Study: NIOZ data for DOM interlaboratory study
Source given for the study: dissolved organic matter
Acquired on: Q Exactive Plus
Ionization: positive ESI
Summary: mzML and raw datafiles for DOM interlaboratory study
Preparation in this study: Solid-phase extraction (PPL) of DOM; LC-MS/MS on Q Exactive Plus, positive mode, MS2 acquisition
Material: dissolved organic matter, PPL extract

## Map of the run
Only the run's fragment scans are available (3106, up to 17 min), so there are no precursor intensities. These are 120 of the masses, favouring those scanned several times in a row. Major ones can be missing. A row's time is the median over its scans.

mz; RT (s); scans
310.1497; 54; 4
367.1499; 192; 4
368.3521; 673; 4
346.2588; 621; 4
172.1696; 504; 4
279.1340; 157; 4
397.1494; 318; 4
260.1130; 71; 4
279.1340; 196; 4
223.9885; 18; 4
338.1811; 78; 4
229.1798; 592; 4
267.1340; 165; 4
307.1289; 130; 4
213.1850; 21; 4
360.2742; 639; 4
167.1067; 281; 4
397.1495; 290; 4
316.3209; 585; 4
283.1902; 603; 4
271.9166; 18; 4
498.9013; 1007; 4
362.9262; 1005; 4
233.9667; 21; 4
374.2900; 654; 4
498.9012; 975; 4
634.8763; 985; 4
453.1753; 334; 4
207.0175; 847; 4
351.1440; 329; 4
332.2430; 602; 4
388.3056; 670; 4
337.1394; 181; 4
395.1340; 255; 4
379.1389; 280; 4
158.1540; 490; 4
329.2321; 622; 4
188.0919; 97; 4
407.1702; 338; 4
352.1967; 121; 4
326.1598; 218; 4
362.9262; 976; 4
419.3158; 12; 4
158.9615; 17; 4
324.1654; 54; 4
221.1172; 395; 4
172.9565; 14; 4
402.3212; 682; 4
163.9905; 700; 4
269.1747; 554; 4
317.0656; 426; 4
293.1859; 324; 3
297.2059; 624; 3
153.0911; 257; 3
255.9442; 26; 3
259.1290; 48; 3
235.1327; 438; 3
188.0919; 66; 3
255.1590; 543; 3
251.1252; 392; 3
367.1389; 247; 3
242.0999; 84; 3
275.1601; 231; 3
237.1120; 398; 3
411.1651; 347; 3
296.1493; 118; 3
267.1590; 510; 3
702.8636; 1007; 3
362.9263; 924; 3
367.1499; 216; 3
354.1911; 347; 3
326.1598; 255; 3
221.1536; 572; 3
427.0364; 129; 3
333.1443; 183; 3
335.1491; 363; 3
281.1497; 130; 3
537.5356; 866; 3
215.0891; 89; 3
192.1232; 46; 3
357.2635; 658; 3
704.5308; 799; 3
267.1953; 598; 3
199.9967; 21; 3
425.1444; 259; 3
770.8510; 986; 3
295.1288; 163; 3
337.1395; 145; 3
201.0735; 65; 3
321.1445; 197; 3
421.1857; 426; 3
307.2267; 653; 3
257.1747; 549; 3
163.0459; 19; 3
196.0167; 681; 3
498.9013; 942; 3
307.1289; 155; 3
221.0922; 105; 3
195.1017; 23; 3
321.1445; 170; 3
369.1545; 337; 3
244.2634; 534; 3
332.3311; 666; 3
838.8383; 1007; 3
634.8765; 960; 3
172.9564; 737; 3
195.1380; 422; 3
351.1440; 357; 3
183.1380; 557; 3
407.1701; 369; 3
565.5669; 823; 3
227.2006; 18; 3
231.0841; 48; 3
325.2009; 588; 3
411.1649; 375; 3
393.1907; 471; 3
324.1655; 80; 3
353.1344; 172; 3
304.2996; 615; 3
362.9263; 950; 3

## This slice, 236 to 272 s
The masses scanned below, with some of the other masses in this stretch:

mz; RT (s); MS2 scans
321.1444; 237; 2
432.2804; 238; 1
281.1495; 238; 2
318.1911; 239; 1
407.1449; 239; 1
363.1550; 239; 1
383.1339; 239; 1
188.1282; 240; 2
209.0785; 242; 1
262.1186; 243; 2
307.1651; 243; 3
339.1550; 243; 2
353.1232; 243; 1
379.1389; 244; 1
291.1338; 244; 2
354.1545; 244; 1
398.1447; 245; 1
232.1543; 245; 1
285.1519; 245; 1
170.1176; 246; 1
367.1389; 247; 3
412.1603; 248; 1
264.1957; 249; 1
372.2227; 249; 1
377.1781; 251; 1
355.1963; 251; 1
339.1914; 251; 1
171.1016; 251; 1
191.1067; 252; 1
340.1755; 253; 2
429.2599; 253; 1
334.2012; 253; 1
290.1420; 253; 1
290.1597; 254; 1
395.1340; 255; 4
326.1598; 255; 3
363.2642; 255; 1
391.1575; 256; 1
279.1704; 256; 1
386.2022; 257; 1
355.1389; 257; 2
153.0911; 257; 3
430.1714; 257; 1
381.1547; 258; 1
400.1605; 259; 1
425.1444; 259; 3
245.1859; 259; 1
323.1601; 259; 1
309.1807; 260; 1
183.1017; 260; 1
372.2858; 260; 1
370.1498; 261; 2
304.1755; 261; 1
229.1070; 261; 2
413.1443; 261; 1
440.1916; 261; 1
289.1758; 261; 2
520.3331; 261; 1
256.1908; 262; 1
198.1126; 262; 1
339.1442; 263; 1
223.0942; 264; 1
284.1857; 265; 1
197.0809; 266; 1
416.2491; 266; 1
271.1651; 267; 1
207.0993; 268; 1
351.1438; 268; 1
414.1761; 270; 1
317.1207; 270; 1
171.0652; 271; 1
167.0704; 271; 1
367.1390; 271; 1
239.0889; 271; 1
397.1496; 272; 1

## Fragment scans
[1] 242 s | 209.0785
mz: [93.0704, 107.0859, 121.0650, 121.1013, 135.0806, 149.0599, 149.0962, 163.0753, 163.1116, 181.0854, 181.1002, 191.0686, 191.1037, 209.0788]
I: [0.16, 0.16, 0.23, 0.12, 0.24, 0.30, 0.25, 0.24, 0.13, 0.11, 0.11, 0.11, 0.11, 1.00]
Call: Fragment formulas: 149.0599 C9H9O2+, 135.0806 C9H11O+, 121.0650 C8H9O+. Tentative composition C9H14NaO4+.

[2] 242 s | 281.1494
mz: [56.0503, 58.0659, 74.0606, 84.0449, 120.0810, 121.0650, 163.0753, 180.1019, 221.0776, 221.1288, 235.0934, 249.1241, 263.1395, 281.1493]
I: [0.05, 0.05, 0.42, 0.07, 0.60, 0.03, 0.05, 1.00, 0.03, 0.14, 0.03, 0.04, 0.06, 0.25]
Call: Fragment formulas: 180.1019 C10H14NO2+, 120.0810 C8H10N+. Likely formula C14H20N2O4 ([M+H]+, ion C14H21N2O4+).
Structure candidates for C14H20N2O4 [M+H]+, most likely first:
- 0.21 COC(=O)C(Cc1ccccc1)NC(=O)C(N)C(C)O (in silico)
- 0.79 something else

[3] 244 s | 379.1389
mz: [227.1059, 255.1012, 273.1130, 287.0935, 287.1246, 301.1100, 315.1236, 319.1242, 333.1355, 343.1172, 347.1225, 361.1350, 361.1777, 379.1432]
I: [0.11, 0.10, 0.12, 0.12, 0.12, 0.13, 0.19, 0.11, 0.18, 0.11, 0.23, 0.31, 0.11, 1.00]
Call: Neutral losses: CH2O2 to 333.1355, CH2O2 + H2O to 315.1236.

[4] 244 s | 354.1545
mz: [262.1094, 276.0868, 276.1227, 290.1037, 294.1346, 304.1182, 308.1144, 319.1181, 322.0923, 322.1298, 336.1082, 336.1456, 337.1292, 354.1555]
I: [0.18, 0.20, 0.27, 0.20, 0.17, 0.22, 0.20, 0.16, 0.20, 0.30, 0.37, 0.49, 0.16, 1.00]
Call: Ion formula C17H24NO7+; adduct and structure open.

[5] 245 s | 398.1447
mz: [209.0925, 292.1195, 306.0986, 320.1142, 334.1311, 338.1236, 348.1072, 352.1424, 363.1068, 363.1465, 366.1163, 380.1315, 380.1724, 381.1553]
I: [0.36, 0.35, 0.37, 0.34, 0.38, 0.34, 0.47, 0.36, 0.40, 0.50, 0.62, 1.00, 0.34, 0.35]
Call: Fragments: 306.0986 C15H16NO6+, 292.1195 C15H18NO5+. Tentative composition C18H24NO9+.

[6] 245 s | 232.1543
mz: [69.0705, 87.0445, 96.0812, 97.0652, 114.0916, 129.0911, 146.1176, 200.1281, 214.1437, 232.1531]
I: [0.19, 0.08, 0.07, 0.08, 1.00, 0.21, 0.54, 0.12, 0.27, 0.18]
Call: Fragments: 146.1176 C7H16NO2+, 114.0916 C6H12NO+. Ion formula C11H22NO4+; adduct and structure open.

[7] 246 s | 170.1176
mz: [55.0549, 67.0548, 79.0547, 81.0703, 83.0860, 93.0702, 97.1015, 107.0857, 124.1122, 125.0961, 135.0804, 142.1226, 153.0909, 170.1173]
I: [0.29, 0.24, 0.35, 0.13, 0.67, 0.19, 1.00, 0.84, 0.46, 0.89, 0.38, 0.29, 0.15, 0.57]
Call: Assigned ions: 125.0961 C8H13O+, 97.1015 C7H13+. Ion formula C9H16NO2+; adduct and structure open.

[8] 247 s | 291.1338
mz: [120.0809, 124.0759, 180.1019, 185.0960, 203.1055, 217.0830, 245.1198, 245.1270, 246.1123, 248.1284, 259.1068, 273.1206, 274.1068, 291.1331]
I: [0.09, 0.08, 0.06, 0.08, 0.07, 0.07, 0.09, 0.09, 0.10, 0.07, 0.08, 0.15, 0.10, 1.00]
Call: Assigned product ions: 248.1284 C14H18NO3+, 246.1123 C14H16NO3+, 185.0960 C13H13O+, 180.1019 C10H14NO2+, 124.0759 C7H10NO+, 120.0809 C8H10N+. Tentative composition C15H19N2O4+.

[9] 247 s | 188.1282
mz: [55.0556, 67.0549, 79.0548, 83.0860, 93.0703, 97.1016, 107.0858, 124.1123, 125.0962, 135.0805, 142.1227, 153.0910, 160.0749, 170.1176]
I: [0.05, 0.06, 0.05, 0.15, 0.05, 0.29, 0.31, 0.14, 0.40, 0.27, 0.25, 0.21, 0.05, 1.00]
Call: Likely formula C9H17NO3 ([M+H]+, ion C9H18NO3+).
Structure candidates for C9H17NO3 [M+H]+, most likely first:
- 0.32 9-amino-9-oxononanoic acid, NC(=O)CCCCCCCC(=O)O
- 0.07 8-amino-7-oxononanoic acid, CC(N)C(=O)CCCCCC(=O)O
- 0.05 8-amino-2-methyl-8-oxooctanoic acid, CC(CCCCCC(N)=O)C(=O)O
- 0.56 something else

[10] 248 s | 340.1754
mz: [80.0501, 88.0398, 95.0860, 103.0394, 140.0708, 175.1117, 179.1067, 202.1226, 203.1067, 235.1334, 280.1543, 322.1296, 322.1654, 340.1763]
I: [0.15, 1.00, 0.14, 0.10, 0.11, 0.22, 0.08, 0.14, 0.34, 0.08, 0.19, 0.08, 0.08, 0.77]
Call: Fragment formulas: 280.1543 C15H22NO4+, 203.1067 C13H15O2+, 175.1117 C12H15O+, 88.0398 C3H6NO2+. Likely formula C17H25NO6 ([M+H]+, ion C17H26NO6+).

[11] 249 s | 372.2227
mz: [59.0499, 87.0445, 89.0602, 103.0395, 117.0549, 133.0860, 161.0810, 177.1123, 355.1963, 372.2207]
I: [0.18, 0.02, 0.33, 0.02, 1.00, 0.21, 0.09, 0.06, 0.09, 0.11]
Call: Peaks explained: 133.0860 C6H13O3+, 117.0549 C5H9O3+, 89.0602 C4H9O2+. Likely COC(=O)COCCOCCOCCOCCOCCOCCO (C15H30O9, [M+NH4]+). Class: Carboxylic acids and derivatives.
Structure candidates for C15H30O9 [M+NH4]+, most likely first:
- 0.73 COC(=O)COCCOCCOCCOCCOCCOCCO
- 0.05 O=C(O)CCOCCOCCOCCOCCOCCOCCO
- 0.22 something else

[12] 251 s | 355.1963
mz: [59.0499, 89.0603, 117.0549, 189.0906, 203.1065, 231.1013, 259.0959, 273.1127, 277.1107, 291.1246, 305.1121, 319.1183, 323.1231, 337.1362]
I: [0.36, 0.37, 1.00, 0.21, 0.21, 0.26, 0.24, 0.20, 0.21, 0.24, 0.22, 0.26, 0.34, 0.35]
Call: Comes out with scan 11, and together they fit one molecule, C15H30O9, as [M+NH4]+ there and [M+H]+ here. Without that clue: By mass alone: 117.0549 C5H9O3+, 89.0603 C4H9O2+. Possible markers: 89.0603 (polyethylene glycol unit).

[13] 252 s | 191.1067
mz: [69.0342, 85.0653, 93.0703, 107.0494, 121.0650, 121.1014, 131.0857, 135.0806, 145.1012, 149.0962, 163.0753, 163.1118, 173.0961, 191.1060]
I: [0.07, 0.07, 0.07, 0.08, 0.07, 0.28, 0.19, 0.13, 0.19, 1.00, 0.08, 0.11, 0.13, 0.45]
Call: Fragments: 149.0962 C10H13O+, 121.1014 C9H13+. Ion formula C12H15O2+; adduct and structure open.

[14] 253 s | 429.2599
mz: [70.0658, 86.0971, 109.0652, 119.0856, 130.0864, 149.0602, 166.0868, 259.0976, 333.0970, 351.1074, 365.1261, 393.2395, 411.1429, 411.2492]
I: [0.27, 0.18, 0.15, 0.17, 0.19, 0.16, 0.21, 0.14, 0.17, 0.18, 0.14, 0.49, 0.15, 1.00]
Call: Likely formula C21H36N2O7 ([M+H]+, ion C21H37N2O7+). This scan alone may not settle the call.

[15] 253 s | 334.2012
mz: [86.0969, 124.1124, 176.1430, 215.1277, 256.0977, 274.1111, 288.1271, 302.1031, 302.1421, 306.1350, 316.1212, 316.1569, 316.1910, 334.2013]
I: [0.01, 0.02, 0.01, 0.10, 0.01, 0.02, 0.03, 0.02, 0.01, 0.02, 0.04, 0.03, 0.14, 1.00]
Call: Fragments: 316.1910 C19H26NO3+, 215.1277 C11H19O4+. Ion formula C19H28NO4+; adduct and structure open.

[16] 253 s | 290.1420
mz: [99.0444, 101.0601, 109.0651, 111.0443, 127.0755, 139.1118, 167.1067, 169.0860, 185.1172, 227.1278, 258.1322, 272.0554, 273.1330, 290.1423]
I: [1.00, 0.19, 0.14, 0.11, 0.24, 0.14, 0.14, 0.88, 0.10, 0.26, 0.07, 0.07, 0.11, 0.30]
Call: Assigned ions: 227.1278 C12H19O4+, 169.0860 C9H13O3+, 127.0755 C7H11O2+, 99.0444 C5H7O2+. Tentative composition C13H24NO4S+.

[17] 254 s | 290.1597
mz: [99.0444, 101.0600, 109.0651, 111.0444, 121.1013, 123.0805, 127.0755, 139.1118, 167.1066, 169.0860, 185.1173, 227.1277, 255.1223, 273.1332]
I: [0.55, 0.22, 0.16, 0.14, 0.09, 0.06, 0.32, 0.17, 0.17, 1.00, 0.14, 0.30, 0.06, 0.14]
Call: Assigned ions: 169.0860 C9H13O3+, 99.0444 C5H7O2+. Likely formula C13H20O6 ([M+NH4]+, ion C13H24NO6+).

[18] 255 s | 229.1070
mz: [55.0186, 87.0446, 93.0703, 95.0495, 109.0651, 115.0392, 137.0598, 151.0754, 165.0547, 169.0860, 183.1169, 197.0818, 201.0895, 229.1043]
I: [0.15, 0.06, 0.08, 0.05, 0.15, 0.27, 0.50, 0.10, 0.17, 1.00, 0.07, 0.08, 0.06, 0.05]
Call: Assigned ions: 169.0860 C9H13O3+, 137.0598 C8H9O2+. Likely formula C11H16O5 ([M+H]+, ion C11H17O5+).

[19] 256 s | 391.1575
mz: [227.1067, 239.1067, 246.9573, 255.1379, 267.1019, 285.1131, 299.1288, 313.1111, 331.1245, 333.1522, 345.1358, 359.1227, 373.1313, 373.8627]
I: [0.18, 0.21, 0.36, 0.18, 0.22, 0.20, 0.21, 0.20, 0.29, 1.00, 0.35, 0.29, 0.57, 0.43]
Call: Neutral losses: C6H6 to 313.1111.

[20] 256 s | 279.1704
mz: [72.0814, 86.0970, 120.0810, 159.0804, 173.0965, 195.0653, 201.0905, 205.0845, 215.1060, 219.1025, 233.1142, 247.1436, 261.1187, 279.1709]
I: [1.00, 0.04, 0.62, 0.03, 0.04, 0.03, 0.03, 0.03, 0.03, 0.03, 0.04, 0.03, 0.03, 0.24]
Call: Likely formula C15H22N2O3 ([M+H]+, ion C15H23N2O3+).

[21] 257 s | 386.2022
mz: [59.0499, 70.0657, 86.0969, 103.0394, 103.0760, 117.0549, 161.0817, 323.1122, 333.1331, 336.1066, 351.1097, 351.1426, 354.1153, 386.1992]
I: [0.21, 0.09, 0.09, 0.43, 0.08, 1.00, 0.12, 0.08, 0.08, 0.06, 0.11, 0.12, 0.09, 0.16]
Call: Assigned product ions: 161.0817 C7H13O4+, 117.0549 C5H9O3+, 103.0394 C4H7O3+, 59.0499 C3H7O+. Tentatively COC(=O)COCCOCCOCCOCCOCCOCC(=O)O or a related isomer (C15H28O10, [M+NH4]+). Class: Carboxylic acids and derivatives.
Structure candidates for C15H28O10 [M+NH4]+, most likely first:
- 0.27 COC(=O)COCCOCCOCCOCCOCCOCC(=O)O
- 0.73 something else

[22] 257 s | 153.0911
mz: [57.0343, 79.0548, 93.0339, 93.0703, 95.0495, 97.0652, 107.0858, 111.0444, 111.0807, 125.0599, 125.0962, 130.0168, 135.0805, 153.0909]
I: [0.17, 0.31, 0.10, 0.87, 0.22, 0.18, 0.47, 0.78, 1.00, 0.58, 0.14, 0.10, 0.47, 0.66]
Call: Assigned product ions: 111.0807 C7H11O+, 93.0703 C7H9+. Ion formula C9H13O2+; adduct and structure open.

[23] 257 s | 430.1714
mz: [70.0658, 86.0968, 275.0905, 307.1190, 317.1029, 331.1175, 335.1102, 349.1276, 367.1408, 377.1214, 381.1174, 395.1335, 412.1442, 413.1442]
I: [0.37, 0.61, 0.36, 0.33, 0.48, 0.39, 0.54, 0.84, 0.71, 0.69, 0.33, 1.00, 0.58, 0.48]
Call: By mass alone: 86.0968 C5H12N+, 70.0658 C4H8N+. Possible markers: 86.0968 (leucine or isoleucine immonium), 70.0658 (proline immonium).

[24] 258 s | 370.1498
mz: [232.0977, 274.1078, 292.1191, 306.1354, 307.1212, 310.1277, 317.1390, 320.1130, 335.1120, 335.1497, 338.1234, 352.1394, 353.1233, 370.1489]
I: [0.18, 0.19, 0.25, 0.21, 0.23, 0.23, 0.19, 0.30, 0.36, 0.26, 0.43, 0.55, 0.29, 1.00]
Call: Peaks explained: 352.1394 C17H22NO7+, 338.1234 C16H20NO7+. Ion formula C17H24NO8+; adduct and structure open.

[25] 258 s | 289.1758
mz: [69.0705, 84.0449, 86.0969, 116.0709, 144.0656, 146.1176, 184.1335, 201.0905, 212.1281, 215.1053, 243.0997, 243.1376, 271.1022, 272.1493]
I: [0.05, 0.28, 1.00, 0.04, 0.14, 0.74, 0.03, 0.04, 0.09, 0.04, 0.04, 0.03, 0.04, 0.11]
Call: Fragment formulas: 146.1176 C7H16NO2+, 86.0969 C5H12N+. Likely formula C13H24N2O5 ([M+H]+, ion C13H25N2O5+).
Structure candidates for C13H24N2O5 [M+H]+, most likely first:
- 0.13 COC(=O)C(N)CCC(=O)NC(CC(C)C)C(=O)OC (in silico)
- 0.87 something else

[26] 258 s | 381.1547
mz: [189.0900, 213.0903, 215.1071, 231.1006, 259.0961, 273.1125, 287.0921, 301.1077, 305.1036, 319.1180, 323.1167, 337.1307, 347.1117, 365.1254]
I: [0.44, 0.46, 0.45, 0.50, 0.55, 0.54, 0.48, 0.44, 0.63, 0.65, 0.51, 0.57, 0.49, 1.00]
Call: Peaks explained: 319.1180 C17H19O6+, 305.1036 C16H17O6+, 287.0921 C16H15O5+, 273.1125 C16H17O4+. Likely formula C19H24O8 ([M+H]+, ion C19H25O8+).

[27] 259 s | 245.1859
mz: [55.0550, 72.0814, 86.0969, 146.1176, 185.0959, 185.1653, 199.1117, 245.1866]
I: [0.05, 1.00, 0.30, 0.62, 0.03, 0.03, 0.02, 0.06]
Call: Assigned ions: 146.1176 C7H16NO2+, 86.0969 C5H12N+, 72.0814 C4H10N+. Likely formula C12H24N2O3 ([M+H]+, ion C12H25N2O3+).
Structure candidates for C12H24N2O3 [M+H]+, most likely first:
- 0.19 COC(=O)C(CC(C)C)NC(=O)C(N)C(C)C
- 0.81 something else

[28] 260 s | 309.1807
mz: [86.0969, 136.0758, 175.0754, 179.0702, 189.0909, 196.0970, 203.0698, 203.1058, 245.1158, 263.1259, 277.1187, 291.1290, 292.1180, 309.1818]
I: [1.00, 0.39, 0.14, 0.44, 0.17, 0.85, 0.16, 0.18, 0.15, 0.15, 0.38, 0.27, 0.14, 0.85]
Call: Fragment formulas: 196.0970 C10H14NO3+, 189.0909 C12H13O2+, 179.0702 C10H11O3+, 175.0754 C11H11O2+, 136.0758 C8H10NO+, 86.0969 C5H12N+. Likely formula C16H24N2O4 ([M+H]+, ion C16H25N2O4+).
Structure candidates for C16H24N2O4 [M+H]+, most likely first:
- 0.18 COC(=O)C(Cc1ccc(O)cc1)NC(=O)C(N)CC(C)C
- 0.82 something else

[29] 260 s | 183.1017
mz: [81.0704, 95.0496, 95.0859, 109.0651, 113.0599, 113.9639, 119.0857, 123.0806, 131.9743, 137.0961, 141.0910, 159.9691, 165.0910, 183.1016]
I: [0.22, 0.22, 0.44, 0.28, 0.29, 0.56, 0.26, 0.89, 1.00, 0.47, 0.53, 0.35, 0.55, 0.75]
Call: Fragment formulas: 165.0910 C10H13O2+, 141.0910 C8H13O2+, 123.0806 C8H11O+. Likely formula C10H14O3 ([M+H]+, ion C10H15O3+).

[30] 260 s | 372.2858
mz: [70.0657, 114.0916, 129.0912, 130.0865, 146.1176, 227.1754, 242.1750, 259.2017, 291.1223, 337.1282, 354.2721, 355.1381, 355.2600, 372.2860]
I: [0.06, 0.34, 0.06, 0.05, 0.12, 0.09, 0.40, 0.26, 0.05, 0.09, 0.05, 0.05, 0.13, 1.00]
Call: Assigned ions: 355.2600 C19H35N2O4+, 259.2017 C13H27N2O3+, 242.1750 C13H24NO3+, 227.1754 C12H23N2O2+, 146.1176 C7H16NO2+, 114.0916 C6H12NO+. Likely formula C19H37N3O4 ([M+H]+, ion C19H38N3O4+).
Structure candidates for C19H37N3O4 [M+H]+, most likely first:
- 0.17 COC(=O)CCCCCNC(=O)CCCCCNC(=O)CCCCCN (in silico)
- 0.83 something else

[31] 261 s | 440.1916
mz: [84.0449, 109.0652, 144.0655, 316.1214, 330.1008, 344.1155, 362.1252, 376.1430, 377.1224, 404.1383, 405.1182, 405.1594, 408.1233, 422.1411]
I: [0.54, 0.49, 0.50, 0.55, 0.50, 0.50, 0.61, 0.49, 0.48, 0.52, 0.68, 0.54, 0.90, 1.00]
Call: Tentative composition C21H30NO9+.

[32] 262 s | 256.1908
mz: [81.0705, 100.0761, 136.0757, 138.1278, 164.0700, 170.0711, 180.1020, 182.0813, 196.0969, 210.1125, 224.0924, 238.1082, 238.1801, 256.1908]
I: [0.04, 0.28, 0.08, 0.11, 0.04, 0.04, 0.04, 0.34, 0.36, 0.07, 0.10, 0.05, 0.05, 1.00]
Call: Assigned ions: 138.1278 C9H16N+, 136.0757 C8H10NO+, 100.0761 C5H10NO+. Ion formula C14H26NO3+; adduct and structure open.

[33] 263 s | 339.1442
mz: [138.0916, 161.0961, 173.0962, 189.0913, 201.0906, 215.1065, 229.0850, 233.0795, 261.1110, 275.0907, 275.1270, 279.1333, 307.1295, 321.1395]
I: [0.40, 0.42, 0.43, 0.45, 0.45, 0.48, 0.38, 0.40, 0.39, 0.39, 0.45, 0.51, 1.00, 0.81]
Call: Assigned ions: 215.1065 C14H15O2+, 189.0913 C12H13O2+. Likely formula C17H22O7 ([M+H]+, ion C17H23O7+).

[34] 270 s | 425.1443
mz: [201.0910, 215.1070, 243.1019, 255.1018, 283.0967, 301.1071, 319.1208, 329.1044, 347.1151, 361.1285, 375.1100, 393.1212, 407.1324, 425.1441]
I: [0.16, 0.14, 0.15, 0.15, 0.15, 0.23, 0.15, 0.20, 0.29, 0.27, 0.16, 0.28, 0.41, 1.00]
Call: Fragments: 361.1285 C19H21O7+, 301.1071 C17H17O5+, 201.0910 C13H13O2+. Likely formula C20H24O10 ([M+H]+, ion C20H25O10+).

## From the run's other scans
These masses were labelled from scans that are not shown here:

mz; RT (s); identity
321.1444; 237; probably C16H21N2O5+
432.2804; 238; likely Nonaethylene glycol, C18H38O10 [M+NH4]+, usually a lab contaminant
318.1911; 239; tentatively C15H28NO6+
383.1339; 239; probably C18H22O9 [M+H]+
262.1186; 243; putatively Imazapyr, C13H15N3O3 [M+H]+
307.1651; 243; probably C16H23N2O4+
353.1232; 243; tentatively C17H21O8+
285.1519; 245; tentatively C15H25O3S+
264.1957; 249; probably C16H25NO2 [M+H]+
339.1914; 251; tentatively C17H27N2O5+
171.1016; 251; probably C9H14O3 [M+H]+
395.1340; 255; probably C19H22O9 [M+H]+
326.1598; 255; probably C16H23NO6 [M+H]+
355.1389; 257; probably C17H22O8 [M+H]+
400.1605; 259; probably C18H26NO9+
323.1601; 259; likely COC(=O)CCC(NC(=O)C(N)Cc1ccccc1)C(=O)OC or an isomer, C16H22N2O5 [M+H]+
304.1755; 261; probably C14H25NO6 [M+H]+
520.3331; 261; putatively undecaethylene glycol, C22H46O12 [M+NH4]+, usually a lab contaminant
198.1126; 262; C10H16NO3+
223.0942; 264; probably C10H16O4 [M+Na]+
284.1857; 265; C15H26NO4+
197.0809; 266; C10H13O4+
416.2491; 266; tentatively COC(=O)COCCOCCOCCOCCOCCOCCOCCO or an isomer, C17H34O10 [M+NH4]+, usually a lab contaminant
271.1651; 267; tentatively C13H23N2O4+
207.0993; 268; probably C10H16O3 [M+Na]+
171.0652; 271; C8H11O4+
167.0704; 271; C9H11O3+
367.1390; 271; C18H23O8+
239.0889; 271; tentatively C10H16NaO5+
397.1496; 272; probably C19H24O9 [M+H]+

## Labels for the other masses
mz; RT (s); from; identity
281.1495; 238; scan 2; probably C14H20N2O4 [M+H]+
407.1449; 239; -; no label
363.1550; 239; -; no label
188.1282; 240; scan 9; probably C9H17NO3 [M+H]+
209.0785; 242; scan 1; tentatively C9H14NaO4+
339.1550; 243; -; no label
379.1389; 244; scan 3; no label
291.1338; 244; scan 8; tentatively C15H19N2O4+
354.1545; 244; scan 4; C17H24NO7+
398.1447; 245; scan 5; tentatively C18H24NO9+
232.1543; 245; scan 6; C11H22NO4+
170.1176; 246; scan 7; C9H16NO2+
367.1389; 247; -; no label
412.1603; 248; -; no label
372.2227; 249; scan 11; likely COC(=O)COCCOCCOCCOCCOCCOCCO, C15H30O9 [M+NH4]+, usually a lab contaminant
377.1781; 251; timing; probably [M+Na]+ of the molecule that gives 372.2227 (likely COC(=O)COCCOCCOCCOCCOCCOCCO), usually a lab contaminant
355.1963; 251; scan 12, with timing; probably [M+H]+ of the molecule that gives 372.2227 (likely COC(=O)COCCOCCOCCOCCOCCOCCO), usually a lab contaminant
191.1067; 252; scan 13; C12H15O2+
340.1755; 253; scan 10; probably C17H25NO6 [M+H]+
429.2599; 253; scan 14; probably C21H36N2O7 [M+H]+
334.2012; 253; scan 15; C19H28NO4+
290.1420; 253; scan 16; tentatively C13H24NO4S+
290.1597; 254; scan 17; probably C13H20O6 [M+NH4]+
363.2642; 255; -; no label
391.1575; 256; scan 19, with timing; probably [M+Na]+ of the molecule that gives 386.2022 (tentatively COC(=O)COCCOCCOCCOCCOCCOCC(=O)O or an isomer), usually a lab contaminant
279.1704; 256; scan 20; probably C15H22N2O3 [M+H]+
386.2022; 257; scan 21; tentatively COC(=O)COCCOCCOCCOCCOCCOCC(=O)O or an isomer, C15H28O10 [M+NH4]+, usually a lab contaminant
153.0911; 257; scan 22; C9H13O2+
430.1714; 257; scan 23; no label
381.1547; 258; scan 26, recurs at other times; probably C19H24O8 [M+H]+ (perhaps background, or a peak's tail)
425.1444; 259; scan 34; probably C20H24O10 [M+H]+
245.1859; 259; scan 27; probably C12H24N2O3 [M+H]+
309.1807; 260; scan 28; probably C16H24N2O4 [M+H]+
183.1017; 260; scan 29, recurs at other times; probably C10H14O3 [M+H]+ (perhaps background, or a peak's tail)
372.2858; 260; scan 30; probably C19H37N3O4 [M+H]+
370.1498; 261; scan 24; C17H24NO8+
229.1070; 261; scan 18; probably C11H16O5 [M+H]+
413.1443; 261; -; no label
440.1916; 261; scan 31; tentatively C21H30NO9+
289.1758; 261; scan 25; probably C13H24N2O5 [M+H]+
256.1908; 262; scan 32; probably C14H26NO3+
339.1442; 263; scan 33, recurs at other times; probably C17H22O7 [M+H]+ (perhaps background, or a peak's tail)
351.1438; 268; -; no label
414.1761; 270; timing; probably [M+NH4]+ of the molecule that gives 397.1496 (C19H24O9)
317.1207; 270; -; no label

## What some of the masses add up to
- At 249 s, 3 masses probably come from one molecule, likely COC(=O)COCCOCCOCCOCCOCCOCCO (C15H30O9), usually a lab contaminant: 372.2227 [M+NH4]+, 355.1963 [M+H]+ and 377.1781 [M+Na]+.
- At 257 s, 2 masses probably come from one molecule, tentatively COC(=O)COCCOCCOCCOCCOCCOCC(=O)O or an isomer (C15H28O10), usually a lab contaminant: 386.2022 [M+NH4]+ and 391.1575 [M+Na]+.
- At 272 s, 2 masses probably come from one molecule, C19H24O9: 397.1496 [M+H]+ and 414.1761 [M+NH4]+.